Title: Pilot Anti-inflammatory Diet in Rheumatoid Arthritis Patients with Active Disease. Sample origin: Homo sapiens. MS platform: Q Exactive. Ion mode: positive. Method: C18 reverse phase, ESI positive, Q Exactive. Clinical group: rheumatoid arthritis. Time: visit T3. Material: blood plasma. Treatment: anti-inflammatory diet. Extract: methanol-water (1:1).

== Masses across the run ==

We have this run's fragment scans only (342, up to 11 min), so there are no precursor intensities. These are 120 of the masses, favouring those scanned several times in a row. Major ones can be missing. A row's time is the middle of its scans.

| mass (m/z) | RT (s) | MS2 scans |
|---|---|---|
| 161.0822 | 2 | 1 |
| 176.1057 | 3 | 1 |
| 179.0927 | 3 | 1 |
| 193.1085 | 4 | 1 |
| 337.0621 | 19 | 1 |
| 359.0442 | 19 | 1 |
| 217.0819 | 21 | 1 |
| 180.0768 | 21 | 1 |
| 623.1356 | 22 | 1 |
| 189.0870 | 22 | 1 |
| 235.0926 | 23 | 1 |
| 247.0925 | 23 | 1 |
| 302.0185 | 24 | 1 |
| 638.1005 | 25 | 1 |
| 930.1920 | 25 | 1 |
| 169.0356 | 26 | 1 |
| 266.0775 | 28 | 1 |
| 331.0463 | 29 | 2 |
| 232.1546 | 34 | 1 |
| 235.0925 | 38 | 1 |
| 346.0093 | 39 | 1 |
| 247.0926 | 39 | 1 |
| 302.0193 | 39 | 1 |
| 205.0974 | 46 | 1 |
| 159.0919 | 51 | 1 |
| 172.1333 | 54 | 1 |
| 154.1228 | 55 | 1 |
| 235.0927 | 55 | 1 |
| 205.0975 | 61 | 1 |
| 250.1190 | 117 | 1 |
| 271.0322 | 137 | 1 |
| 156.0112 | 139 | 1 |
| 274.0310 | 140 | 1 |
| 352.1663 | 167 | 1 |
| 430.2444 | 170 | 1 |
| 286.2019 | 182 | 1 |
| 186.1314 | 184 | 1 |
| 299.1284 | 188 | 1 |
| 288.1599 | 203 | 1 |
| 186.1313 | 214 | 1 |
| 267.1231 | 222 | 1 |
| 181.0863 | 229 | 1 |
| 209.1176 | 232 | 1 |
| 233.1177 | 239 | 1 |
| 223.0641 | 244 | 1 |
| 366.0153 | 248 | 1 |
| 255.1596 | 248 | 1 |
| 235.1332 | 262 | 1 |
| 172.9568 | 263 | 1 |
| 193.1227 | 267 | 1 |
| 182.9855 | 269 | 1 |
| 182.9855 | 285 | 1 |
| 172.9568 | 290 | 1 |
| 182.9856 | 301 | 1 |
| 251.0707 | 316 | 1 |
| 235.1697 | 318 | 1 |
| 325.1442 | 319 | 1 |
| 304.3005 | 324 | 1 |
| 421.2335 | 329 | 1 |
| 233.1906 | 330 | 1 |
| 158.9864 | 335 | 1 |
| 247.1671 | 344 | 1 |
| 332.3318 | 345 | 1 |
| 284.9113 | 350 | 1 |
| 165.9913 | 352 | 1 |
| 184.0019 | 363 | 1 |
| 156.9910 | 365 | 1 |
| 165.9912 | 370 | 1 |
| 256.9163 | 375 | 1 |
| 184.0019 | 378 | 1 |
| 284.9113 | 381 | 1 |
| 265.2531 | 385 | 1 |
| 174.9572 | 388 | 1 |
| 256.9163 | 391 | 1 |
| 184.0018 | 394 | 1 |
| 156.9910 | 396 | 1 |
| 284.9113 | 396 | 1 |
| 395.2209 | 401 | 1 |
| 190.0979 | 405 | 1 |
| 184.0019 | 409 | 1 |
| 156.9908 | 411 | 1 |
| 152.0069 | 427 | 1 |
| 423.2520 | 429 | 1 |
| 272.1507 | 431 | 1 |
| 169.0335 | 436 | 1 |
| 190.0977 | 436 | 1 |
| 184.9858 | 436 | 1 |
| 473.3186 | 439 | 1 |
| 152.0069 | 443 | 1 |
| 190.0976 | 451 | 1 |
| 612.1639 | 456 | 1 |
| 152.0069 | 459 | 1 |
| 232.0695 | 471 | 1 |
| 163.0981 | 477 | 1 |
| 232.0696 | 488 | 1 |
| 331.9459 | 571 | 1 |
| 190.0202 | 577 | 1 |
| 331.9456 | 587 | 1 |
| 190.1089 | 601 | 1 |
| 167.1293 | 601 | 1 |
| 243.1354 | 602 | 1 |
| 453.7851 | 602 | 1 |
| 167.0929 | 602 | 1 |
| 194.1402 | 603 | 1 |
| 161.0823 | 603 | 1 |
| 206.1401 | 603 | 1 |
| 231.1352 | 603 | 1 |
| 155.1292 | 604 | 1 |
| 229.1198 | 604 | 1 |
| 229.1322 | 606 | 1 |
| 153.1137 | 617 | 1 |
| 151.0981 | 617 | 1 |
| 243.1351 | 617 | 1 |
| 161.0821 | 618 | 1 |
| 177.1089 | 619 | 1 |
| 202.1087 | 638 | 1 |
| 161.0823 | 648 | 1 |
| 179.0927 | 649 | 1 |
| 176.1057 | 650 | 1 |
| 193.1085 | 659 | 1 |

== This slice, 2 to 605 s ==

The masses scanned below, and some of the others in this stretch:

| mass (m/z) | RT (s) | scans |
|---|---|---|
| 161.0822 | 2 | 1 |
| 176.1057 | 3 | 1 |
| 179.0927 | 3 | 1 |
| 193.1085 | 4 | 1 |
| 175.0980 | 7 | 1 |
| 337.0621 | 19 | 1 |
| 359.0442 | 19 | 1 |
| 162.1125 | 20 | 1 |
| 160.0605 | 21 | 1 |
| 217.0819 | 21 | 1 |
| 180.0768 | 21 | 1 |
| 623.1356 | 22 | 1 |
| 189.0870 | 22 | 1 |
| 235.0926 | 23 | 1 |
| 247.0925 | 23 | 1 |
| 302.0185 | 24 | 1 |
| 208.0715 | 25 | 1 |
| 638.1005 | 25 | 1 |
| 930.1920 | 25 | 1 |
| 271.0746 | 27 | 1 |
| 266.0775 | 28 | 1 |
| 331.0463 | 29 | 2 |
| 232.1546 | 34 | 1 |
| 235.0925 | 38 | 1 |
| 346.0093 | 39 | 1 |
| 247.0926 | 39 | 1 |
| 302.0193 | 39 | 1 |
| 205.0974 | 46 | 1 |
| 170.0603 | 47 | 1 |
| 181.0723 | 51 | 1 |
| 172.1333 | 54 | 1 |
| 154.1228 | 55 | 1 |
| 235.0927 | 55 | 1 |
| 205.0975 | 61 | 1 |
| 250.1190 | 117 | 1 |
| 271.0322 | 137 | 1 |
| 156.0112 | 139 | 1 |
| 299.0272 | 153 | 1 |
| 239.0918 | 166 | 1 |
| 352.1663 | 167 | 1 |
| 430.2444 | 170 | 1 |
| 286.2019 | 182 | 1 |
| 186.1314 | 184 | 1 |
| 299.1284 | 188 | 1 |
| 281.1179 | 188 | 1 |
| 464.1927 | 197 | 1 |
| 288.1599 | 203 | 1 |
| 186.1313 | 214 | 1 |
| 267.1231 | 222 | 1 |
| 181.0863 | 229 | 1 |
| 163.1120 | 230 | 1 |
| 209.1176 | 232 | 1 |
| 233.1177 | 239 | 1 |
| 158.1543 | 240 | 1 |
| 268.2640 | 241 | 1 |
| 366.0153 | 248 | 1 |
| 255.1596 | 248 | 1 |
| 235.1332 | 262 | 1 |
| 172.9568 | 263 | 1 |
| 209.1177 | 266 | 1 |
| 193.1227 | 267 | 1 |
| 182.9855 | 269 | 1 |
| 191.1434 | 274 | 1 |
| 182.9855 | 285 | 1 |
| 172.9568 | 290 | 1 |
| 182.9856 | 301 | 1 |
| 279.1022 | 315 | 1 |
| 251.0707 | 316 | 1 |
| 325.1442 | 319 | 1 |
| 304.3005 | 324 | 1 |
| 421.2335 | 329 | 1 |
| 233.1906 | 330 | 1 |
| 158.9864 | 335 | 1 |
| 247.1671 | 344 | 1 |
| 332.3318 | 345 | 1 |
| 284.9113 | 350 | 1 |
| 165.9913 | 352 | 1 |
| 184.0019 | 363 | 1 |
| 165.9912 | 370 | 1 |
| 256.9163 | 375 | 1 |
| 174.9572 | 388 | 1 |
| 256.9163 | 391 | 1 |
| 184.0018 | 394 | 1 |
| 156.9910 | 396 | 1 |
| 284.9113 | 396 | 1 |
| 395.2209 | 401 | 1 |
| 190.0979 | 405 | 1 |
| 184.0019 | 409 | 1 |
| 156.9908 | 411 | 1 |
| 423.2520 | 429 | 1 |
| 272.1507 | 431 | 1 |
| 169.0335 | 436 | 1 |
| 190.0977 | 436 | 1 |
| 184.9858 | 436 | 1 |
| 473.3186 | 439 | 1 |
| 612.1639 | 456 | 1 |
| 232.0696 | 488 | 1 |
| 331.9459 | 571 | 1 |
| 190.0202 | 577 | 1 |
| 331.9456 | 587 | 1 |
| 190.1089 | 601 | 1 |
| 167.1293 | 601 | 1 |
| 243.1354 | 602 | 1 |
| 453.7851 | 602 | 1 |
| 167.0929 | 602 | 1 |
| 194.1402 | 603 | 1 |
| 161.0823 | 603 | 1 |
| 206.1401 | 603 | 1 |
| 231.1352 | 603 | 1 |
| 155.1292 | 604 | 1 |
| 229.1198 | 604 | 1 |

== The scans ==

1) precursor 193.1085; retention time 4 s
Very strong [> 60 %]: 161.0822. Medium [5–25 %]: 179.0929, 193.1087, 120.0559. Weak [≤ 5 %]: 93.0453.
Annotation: C9H13N4O+; most likely C9H12N4O as [M+H]+. No structure assigned.

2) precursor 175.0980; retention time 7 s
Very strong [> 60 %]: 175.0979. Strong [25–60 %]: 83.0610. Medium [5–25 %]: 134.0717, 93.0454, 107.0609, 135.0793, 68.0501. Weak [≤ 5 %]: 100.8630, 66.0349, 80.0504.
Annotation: The ion is C9H11N4+.

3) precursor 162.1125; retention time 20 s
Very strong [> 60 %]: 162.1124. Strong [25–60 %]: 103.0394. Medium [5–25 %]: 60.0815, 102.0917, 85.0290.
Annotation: The ion is C7H16NO3+.

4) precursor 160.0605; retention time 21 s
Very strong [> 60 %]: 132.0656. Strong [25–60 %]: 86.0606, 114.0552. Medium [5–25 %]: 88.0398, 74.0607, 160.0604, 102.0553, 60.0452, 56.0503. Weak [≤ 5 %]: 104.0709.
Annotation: The ion is C6H10NO4+. Likely class: Carboxylic acids and derivatives. Possibly formed in the source.

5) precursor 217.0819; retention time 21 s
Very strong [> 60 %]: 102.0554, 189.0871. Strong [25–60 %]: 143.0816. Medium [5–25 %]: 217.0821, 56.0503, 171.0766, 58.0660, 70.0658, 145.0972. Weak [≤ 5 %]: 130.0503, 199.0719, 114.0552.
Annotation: C8H13N2O5+; most likely C8H12N2O5 as [M+H]+. No structure assigned. Likely class: Carboxylic acids and derivatives.
Candidates, with the chance of each: 2-[4-(carboxymethyl)-3-oxopiperazin-1-yl]acetic acid, O=C(O)CN1CCN(CC(=O)O)C(=O)C1 as [M+H]+, p=0.29; Ethylenediaminetriacetic acid, O=C(O)CNCCN(CC(=O)O)CC(=O)O as [M+H-H2O]+, p=0.18; other, p=0.53

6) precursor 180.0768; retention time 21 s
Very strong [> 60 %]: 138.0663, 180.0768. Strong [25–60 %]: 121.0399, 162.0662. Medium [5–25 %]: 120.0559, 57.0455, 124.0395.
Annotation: [M+H]+ of C8H9N3O2, probably Acetylisoniazid, CC(=O)NNC(=O)c1ccncc1. Likely class: Pyridines and derivatives.
Candidates for C8H9N3O2 [M+H]+, with the chance of each: Acetylisoniazid, CC(=O)NNC(=O)c1ccncc1, p=0.81; other, p=0.19

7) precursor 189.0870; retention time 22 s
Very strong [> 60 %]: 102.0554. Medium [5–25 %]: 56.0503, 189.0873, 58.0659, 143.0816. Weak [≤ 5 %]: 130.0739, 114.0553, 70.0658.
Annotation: C7H13N2O4+; most likely C7H12N2O4 as [M+H]+. No structure assigned.
Candidates for C7H12N2O4 [M+H]+, with the chance of each: 2-[3-(carboxymethyl)imidazolidin-1-yl]acetic acid, O=C(O)CN1CCN(CC(=O)O)C1, p=0.37; other, p=0.63

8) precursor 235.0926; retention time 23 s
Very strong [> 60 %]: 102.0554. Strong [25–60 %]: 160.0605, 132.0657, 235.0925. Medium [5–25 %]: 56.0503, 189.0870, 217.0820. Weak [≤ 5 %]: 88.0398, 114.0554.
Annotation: [M+H]+ of C8H14N2O6, probably Ethylenediaminetriacetic acid, O=C(O)CNCCN(CC(=O)O)CC(=O)O. Likely class: Carboxylic acids and derivatives.
Candidates for C8H14N2O6 [M+H]+, with the chance of each: Ethylenediaminetriacetic acid, O=C(O)CNCCN(CC(=O)O)CC(=O)O, p=0.71; other, p=0.29

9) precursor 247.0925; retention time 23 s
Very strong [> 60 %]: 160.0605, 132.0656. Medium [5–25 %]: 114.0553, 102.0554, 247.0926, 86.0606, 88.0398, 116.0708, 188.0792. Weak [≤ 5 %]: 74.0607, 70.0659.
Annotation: The ion is C9H15N2O6+. Likely class: Carboxylic acids and derivatives.
Candidates, with the chance of each: O=C(O)CN(CO)CCN(CC(=O)O)CC(=O)O as [M+H-H2O]+, p=0.17; C=[N+](CCN(CC(=O)O)CC(=O)O)CC(=O)O as [M]+, p=0.06; other, p=0.77

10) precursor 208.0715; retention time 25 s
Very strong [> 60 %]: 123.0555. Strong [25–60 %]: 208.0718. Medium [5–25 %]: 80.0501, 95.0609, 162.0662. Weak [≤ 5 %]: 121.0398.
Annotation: C9H10N3O3+; most likely C9H9N3O3 as [M+H]+. No structure assigned.
Candidates for C9H9N3O3 [M+H]+, with the chance of each: Isoniazid pyruvate, CC(=NNC(=O)c1ccncc1)C(=O)O, p=0.46; O=C(O)CC=NNC(=O)c1ccncc1 (in silico), p=0.03; other, p=0.51

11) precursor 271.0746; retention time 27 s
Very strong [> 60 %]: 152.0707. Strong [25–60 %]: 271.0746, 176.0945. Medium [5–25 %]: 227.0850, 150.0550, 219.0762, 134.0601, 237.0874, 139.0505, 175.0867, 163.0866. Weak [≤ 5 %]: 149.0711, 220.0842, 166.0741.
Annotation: Tentatively Cc1ncc(CO)c(C2NC(C(=O)O)CS2)c1O (C11H14N2O4S, [M+H]+). Likely class: Carboxylic acids and derivatives.
Candidates for C11H14N2O4S [M+H]+, with the chance of each: Cc1ncc(CO)c(C2NC(C(=O)O)CS2)c1O, p=0.55; Cc1ncc(CO)c(C=NC(CS)C(=O)O)c1O (in silico), p=0.07; other, p=0.38

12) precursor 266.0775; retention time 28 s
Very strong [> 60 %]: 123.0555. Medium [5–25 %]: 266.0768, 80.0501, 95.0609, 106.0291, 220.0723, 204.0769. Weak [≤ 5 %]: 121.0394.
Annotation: Tentatively Isoniazid alpha-ketoglutaric acid, O=C(O)CCC(=NNC(=O)c1ccncc1)C(=O)O (C11H11N3O5, [M+H]+).
Candidates for C11H11N3O5 [M+H]+, with the chance of each: Isoniazid alpha-ketoglutaric acid, O=C(O)CCC(=NNC(=O)c1ccncc1)C(=O)O, p=0.57; O=C(CCC(=NO)C(=O)O)NC(=O)c1ccncc1 (in silico), p=0.03; other, p=0.40

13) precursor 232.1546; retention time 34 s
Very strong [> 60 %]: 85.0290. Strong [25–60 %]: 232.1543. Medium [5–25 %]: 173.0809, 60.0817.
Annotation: Lipid CAR 4:0 (C11H22NO4, [M]+), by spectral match.

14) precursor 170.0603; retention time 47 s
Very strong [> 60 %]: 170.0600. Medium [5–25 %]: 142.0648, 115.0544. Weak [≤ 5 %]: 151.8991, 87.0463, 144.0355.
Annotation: The ion is C11H8NO+.

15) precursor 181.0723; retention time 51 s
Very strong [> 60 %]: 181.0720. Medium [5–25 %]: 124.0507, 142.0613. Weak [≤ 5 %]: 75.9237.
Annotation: C7H9N4O2+; most likely C7H8N4O2 as [M+H]+. No structure assigned.
Candidates for C7H8N4O2 [M+H]+, with the chance of each: Theophylline, Cn1c(=O)c2[nH]cnc2n(C)c1=O, p=0.44; Paraxanthine, Cn1c(O)nc2ncn(C)c2c1=O, p=0.13; Cn1c2ncnc-2c(O)n(C)c1=O, p=0.09; other, p=0.34

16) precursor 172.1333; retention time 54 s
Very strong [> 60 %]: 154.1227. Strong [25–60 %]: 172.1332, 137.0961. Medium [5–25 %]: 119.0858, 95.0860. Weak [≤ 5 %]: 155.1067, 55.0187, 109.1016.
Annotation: Putatively gabapentin (C9H17NO2, [M+H]+): NCC1(CC(=O)O)CCCCC1. Compound class: Organic acids and derivatives / Carboxylic acids and derivatives.

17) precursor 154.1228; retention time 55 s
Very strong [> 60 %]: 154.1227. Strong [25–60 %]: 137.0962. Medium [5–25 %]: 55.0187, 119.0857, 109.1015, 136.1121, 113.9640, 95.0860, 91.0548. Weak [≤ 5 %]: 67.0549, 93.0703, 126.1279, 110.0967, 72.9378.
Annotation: Elutes with scan 16, and together they fit one molecule, C9H17NO2, as [M+H]+ there and [M+H-H2O]+ here. The ion is then C9H16NO+.

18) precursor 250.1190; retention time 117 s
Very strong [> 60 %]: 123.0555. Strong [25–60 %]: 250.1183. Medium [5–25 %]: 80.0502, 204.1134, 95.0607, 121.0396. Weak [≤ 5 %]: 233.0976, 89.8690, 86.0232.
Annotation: The ion is C12H16N3O3+. Likely class: Pyridines and derivatives.
Candidates for C12H15N3O3 [M+H]+, with the chance of each: CC(C)CC(=NNC(=O)c1ccncc1)C(=O)O (in silico), p=0.14; other, p=0.86

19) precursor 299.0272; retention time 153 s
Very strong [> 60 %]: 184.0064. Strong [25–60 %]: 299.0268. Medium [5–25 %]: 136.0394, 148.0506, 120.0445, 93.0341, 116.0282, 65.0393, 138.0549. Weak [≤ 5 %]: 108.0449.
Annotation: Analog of sulfamethizole (Cc1nnc(NS(=O)(=O)c2ccc(N)cc2)s1); mass difference +27.9949, +CO. 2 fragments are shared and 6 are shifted. Formula C10H10N4O3S2, [M+H]+. The link is tentative.

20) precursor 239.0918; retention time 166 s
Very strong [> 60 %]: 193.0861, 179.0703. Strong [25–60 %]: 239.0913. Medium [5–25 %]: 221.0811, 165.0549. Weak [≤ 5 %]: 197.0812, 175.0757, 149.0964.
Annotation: C12H15O5+; most likely C12H14O5 as [M+H]+. No structure assigned.
Candidates for C12H14O5 [M+H]+, with the chance of each: 3-carboxy-4-methyl-5-propylene-2-furanpropanoic acid, CC=Cc1oc(CCC(=O)O)c(C(=O)O)c1C, p=0.40; 3,4-dimethyl-5-carboxyethyl-2-furanacrylic acid, Cc1c(C=CC(=O)O)oc(CCC(=O)O)c1C, p=0.05; other, p=0.55

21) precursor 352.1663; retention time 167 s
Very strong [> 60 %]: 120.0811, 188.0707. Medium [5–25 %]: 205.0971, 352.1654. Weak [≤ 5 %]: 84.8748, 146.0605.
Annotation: H-phe-trp-oh, NC(Cc1ccccc1)C(=O)NC(Cc1c[nH]c2ccccc12)C(=O)O or a close isomer (C20H21N3O3, [M+H]+). Likely class: Carboxylic acids and derivatives.

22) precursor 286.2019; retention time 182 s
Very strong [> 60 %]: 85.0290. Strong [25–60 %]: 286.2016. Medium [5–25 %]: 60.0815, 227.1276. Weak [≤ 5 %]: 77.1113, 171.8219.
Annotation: CAR 8:1, C15H27NO4, [M+H]+; acylcarnitine by its class-specific fragments.

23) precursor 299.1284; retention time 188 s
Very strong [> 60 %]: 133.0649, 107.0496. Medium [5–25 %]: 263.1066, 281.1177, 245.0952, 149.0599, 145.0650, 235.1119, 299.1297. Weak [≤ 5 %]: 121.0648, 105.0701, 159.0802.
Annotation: Level 2: Enterolactone | C18H18O4 | [M+H]+ | O=C1OCC(Cc2cccc(O)c2)C1Cc1cccc(O)c1

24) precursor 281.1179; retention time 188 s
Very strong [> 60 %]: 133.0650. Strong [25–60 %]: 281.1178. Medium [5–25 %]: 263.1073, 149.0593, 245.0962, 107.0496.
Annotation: Appears at about the same time as scan 23, and together they fit one molecule, C18H18O4, as [M+H]+ there and [M+H-H2O]+ here. The ion is then C18H17O3+.

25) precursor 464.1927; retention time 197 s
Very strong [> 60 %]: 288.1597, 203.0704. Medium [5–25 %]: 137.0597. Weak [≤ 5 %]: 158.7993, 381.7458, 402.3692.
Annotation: C23H30NO9+; most likely C23H29NO9 as [M+H]+. No structure assigned. Likely class: Organooxygen compounds.
Candidates for C23H29NO9 [M+H]+, with the chance of each: COc1cc(C=CC=CC(=O)N2CCCCC2)ccc1OC1OC(C(=O)O)C(O)C(O)C1O (in silico), p=0.21; COc1ccc(C=CC=CC(=O)N2CCCCC2)cc1OC1OC(C(=O)O)C(O)C(O)C1O (in silico), p=0.03; other, p=0.76

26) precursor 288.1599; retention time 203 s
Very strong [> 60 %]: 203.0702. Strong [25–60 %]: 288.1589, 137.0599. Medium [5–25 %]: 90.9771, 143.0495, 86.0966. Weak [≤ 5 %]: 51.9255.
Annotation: The ion is C17H22NO3+.

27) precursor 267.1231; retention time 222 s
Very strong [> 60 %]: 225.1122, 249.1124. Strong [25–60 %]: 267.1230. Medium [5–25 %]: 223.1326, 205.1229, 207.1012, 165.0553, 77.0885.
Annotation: The ion is C14H19O5+.

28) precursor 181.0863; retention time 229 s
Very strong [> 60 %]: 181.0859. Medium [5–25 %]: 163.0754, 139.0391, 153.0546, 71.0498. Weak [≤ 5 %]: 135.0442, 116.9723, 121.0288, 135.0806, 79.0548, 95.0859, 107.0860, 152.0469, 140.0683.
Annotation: C10H13O3+; most likely C10H12O3 as [M+H]+. No structure assigned.
Candidates for C10H12O3 [M+H]+, with the chance of each: 1-(2,4-Dihydroxyphenyl)-1-butanone, CCCC(=O)c1ccc(O)cc1O, p=0.07; 4-hydroxy-6-[(E)-pent-1-enyl]pyran-2-one, CCCC=Cc1cc(O)cc(=O)o1, p=0.05; other, p=0.88

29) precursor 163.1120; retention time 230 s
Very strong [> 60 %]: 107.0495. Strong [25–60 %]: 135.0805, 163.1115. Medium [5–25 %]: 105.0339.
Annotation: The ion is C11H15O+.

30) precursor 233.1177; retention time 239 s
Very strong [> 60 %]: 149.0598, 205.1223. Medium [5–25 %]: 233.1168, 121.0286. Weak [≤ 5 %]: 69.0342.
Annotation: The ion is C14H17O3+.

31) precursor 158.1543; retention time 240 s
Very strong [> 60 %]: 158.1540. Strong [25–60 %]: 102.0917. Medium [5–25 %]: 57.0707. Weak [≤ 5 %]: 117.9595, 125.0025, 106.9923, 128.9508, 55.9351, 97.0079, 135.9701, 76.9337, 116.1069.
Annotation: C9H20NO+; most likely C9H19NO as [M+H]+. No structure assigned.

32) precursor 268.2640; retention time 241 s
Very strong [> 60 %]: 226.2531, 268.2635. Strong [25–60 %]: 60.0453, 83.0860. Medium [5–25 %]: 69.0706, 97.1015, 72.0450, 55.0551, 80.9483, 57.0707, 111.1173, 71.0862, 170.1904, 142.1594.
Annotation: C17H34NO+; most likely C17H33NO as [M+H]+. No structure assigned.
Candidates for C17H33NO [M+H]+, with the chance of each: N-[(E)-pentadec-2-enyl]acetamide, CCCCCCCCCCCCC=CCNC(C)=O, p=0.26; other, p=0.74

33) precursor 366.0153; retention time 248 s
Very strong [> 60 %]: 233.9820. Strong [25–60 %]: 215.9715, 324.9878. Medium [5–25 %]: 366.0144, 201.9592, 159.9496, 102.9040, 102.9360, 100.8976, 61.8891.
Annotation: Reads as inorganic or metal-containing ion.

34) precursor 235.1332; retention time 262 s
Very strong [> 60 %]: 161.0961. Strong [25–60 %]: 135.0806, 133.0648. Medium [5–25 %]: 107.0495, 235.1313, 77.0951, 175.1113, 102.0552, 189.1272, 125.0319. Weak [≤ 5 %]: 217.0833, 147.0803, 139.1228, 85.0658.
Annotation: The ion is C14H19O3+.

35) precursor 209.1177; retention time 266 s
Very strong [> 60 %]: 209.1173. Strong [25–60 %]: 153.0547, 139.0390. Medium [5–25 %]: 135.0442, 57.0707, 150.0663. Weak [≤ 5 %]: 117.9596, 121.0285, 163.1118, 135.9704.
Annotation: The ion is C12H17O3+.

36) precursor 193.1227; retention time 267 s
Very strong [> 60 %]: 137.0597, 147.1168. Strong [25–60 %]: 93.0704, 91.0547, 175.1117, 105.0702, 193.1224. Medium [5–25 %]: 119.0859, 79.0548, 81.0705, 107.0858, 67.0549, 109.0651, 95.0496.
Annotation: The ion is C12H17O2+.

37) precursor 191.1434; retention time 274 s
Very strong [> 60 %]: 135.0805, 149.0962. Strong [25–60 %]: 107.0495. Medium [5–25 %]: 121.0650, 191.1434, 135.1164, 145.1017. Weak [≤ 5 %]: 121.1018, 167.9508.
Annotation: The ion is C13H19O+.

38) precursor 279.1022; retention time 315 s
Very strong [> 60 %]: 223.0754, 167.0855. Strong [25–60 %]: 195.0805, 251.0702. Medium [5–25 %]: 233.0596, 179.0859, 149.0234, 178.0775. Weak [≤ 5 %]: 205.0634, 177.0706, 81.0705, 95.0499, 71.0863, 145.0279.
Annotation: The ion is C18H15O3+.

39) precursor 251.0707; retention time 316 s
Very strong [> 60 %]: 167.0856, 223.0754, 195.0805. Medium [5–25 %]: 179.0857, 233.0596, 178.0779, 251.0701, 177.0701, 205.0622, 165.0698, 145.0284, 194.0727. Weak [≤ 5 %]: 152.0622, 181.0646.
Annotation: The ion is C16H11O3+.

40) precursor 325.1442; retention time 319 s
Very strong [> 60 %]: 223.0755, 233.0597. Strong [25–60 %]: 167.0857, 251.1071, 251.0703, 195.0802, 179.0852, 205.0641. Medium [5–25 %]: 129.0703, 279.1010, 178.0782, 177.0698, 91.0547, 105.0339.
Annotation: C20H21O4+; most likely C20H20O4 as [M+H]+. No structure assigned.
Candidates for C20H20O4 [M+H]+, with the chance of each: diethyl (E)-2,3-diphenylbut-2-enedioate, CCOC(=O)C(=C(C(=O)OCC)c1ccccc1)c1ccccc1, p=0.34; other, p=0.66

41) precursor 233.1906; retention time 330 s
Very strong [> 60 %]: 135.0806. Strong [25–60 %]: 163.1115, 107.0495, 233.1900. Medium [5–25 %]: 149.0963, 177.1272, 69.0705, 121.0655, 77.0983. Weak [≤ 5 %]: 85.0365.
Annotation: The ion is C16H25O+.
Candidates for C16H24O [M+H]+, with the chance of each: 6-ethoxy-1,1,4,4-tetramethyl-2,3-dihydronaphthalene, CCOc1ccc2c(c1)C(C)(C)CCC2(C)C, p=0.06; 3-ethyl-5,5,8,8-tetramethyl-6,7-dihydronaphthalen-2-ol, CCc1cc2c(cc1O)C(C)(C)CCC2(C)C, p=0.05; other, p=0.89

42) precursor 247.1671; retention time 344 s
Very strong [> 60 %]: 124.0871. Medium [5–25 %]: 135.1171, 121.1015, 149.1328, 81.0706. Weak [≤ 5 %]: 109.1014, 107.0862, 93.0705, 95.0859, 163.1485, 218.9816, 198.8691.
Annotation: The ion is C12H19N6+.

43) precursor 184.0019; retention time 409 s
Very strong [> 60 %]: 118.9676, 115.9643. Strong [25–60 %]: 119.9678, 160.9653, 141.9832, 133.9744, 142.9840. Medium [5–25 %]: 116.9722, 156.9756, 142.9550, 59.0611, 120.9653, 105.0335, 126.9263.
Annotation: Reads as inorganic or metal-containing ion.

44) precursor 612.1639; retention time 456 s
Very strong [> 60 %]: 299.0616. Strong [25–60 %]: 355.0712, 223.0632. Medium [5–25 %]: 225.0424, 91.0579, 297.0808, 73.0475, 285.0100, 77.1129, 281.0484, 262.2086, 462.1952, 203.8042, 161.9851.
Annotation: Reads as siloxane background ion.

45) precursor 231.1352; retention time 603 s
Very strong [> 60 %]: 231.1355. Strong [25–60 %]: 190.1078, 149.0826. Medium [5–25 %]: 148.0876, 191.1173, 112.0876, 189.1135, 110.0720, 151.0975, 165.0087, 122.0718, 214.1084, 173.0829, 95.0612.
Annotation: The ion is C11H15N6+. Another ion of the same compound would help confirm this.

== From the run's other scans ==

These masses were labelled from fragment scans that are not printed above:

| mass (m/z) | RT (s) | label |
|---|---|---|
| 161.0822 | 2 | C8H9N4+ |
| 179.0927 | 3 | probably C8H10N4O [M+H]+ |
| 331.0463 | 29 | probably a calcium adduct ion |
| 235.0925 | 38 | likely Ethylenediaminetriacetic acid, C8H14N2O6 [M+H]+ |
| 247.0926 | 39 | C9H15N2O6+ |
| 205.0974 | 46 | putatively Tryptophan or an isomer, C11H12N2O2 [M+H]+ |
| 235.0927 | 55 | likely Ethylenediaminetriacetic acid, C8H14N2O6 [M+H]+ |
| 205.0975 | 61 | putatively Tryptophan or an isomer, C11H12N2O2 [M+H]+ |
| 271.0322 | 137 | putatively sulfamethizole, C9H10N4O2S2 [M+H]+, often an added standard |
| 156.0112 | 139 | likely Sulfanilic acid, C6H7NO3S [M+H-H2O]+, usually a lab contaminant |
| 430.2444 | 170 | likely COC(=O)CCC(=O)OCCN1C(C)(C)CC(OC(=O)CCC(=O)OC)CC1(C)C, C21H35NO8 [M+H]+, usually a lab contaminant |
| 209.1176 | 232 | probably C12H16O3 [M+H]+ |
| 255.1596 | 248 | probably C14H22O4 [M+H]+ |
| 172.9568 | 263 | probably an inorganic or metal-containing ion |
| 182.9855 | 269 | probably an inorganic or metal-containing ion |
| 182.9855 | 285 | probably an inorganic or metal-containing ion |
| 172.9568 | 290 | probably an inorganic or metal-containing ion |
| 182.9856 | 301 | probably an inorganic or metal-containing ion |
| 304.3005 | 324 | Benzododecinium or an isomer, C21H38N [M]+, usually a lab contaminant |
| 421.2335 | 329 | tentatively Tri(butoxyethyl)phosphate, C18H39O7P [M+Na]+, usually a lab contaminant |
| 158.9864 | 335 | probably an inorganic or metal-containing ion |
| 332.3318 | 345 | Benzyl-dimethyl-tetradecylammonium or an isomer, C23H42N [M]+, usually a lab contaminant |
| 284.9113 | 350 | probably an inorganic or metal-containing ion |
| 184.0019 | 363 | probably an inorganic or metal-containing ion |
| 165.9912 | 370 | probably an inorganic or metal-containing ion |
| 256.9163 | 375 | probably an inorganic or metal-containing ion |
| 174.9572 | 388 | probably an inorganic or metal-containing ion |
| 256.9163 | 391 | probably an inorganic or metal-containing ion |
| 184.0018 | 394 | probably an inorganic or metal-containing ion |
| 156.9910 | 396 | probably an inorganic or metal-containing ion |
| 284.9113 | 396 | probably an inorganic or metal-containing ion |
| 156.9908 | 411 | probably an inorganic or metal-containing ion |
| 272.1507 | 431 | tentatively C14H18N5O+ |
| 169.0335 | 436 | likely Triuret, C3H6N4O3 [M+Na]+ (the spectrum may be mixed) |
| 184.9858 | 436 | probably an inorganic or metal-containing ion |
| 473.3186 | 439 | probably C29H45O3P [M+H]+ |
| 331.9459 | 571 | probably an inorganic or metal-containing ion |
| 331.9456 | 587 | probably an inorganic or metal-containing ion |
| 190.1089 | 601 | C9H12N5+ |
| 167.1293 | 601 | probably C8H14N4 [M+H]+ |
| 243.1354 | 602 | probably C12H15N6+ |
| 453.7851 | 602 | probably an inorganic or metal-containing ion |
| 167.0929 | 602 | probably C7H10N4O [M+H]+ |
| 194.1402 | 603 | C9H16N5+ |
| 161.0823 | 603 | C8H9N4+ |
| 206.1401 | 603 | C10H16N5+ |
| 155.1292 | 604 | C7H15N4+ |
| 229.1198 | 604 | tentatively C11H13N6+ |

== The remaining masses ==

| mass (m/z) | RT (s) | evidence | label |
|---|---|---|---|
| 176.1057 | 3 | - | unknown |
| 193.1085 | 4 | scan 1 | probably C9H12N4O [M+H]+ |
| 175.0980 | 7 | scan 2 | C9H11N4+ |
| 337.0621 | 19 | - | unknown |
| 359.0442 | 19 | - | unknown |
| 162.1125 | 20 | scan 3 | C7H16NO3+ |
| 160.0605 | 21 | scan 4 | C6H10NO4+ |
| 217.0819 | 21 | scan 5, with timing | probably [M+H-H2O]+ of the molecule that gives 235.0926 (likely Ethylenediaminetriacetic acid) |
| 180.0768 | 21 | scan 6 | likely Acetylisoniazid, C8H9N3O2 [M+H]+ |
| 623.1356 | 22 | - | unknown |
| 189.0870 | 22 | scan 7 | probably C7H12N2O4 [M+H]+ |
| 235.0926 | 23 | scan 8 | likely Ethylenediaminetriacetic acid, C8H14N2O6 [M+H]+ |
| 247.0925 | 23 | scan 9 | C9H15N2O6+ |
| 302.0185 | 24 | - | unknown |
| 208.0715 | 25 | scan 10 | probably C9H9N3O3 [M+H]+ |
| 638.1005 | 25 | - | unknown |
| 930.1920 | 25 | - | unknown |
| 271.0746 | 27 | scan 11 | tentatively Cc1ncc(CO)c(C2NC(C(=O)O)CS2)c1O, C11H14N2O4S [M+H]+ |
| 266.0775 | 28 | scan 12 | tentatively Isoniazid alpha-ketoglutaric acid, C11H11N3O5 [M+H]+ |
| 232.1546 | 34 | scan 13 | putatively CAR 4:0, C11H22NO4 [M]+ |
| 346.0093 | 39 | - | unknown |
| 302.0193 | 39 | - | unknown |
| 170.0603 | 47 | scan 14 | C11H8NO+ |
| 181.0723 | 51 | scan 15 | probably C7H8N4O2 [M+H]+ |
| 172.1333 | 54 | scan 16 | putatively gabapentin, C9H17NO2 [M+H]+ |
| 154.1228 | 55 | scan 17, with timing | probably [M+H-H2O]+ of the molecule that gives 172.1333 (putatively gabapentin) |
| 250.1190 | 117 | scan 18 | C12H16N3O3+ |
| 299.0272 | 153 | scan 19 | probably C10H10N4O3S2 [M+H]+ |
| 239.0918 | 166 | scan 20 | probably C12H14O5 [M+H]+ |
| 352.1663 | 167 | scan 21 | H-phe-trp-oh or an isomer, C20H21N3O3 [M+H]+ |
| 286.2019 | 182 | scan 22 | CAR 8:1, C15H27NO4 [M+H]+ |
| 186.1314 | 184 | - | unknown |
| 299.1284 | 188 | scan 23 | putatively Enterolactone, C18H18O4 [M+H]+ |
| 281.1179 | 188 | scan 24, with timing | probably [M+H-H2O]+ of the molecule that gives 299.1284 (putatively Enterolactone) |
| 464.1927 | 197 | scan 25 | probably C23H29NO9 [M+H]+ |
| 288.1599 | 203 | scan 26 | C17H22NO3+ |
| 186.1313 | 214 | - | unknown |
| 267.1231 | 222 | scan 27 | C14H19O5+ |
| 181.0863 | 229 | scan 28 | probably C10H12O3 [M+H]+ |
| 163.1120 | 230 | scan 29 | C11H15O+ |
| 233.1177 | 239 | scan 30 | C14H17O3+ |
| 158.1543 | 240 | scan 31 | probably C9H19NO [M+H]+ |
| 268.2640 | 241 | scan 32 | probably C17H33NO [M+H]+ |
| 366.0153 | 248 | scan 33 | probably an inorganic or metal-containing ion |
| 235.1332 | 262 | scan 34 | C14H19O3+ |
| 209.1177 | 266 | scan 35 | C12H17O3+ |
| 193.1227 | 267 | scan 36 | C12H17O2+ |
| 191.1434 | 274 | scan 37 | C13H19O+ |
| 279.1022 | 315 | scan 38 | C18H15O3+ |
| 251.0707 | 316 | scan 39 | C16H11O3+ |
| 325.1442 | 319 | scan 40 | probably C20H20O4 [M+H]+ |
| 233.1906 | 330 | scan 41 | C16H25O+ |
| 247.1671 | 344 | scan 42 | C12H19N6+ |
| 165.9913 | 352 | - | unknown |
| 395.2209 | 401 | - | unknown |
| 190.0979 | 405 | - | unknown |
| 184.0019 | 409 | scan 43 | probably an inorganic or metal-containing ion |
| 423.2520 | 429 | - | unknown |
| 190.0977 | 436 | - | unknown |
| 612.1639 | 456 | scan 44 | probably a siloxane background ion |
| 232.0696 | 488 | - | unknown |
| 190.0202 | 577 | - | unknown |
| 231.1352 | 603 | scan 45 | probably C11H15N6+ |

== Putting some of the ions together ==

- At 23 s, 2 masses probably come from one molecule, likely Ethylenediaminetriacetic acid (C8H14N2O6): 235.0926 [M+H]+ and 217.0819 [M+H-H2O]+.
- At 54 s, 2 masses probably come from one molecule, putatively gabapentin (C9H17NO2): 172.1333 [M+H]+ and 154.1228 [M+H-H2O]+.
- At 188 s, 2 masses probably come from one molecule, putatively Enterolactone (C18H18O4): 299.1284 [M+H]+ and 281.1179 [M+H-H2O]+.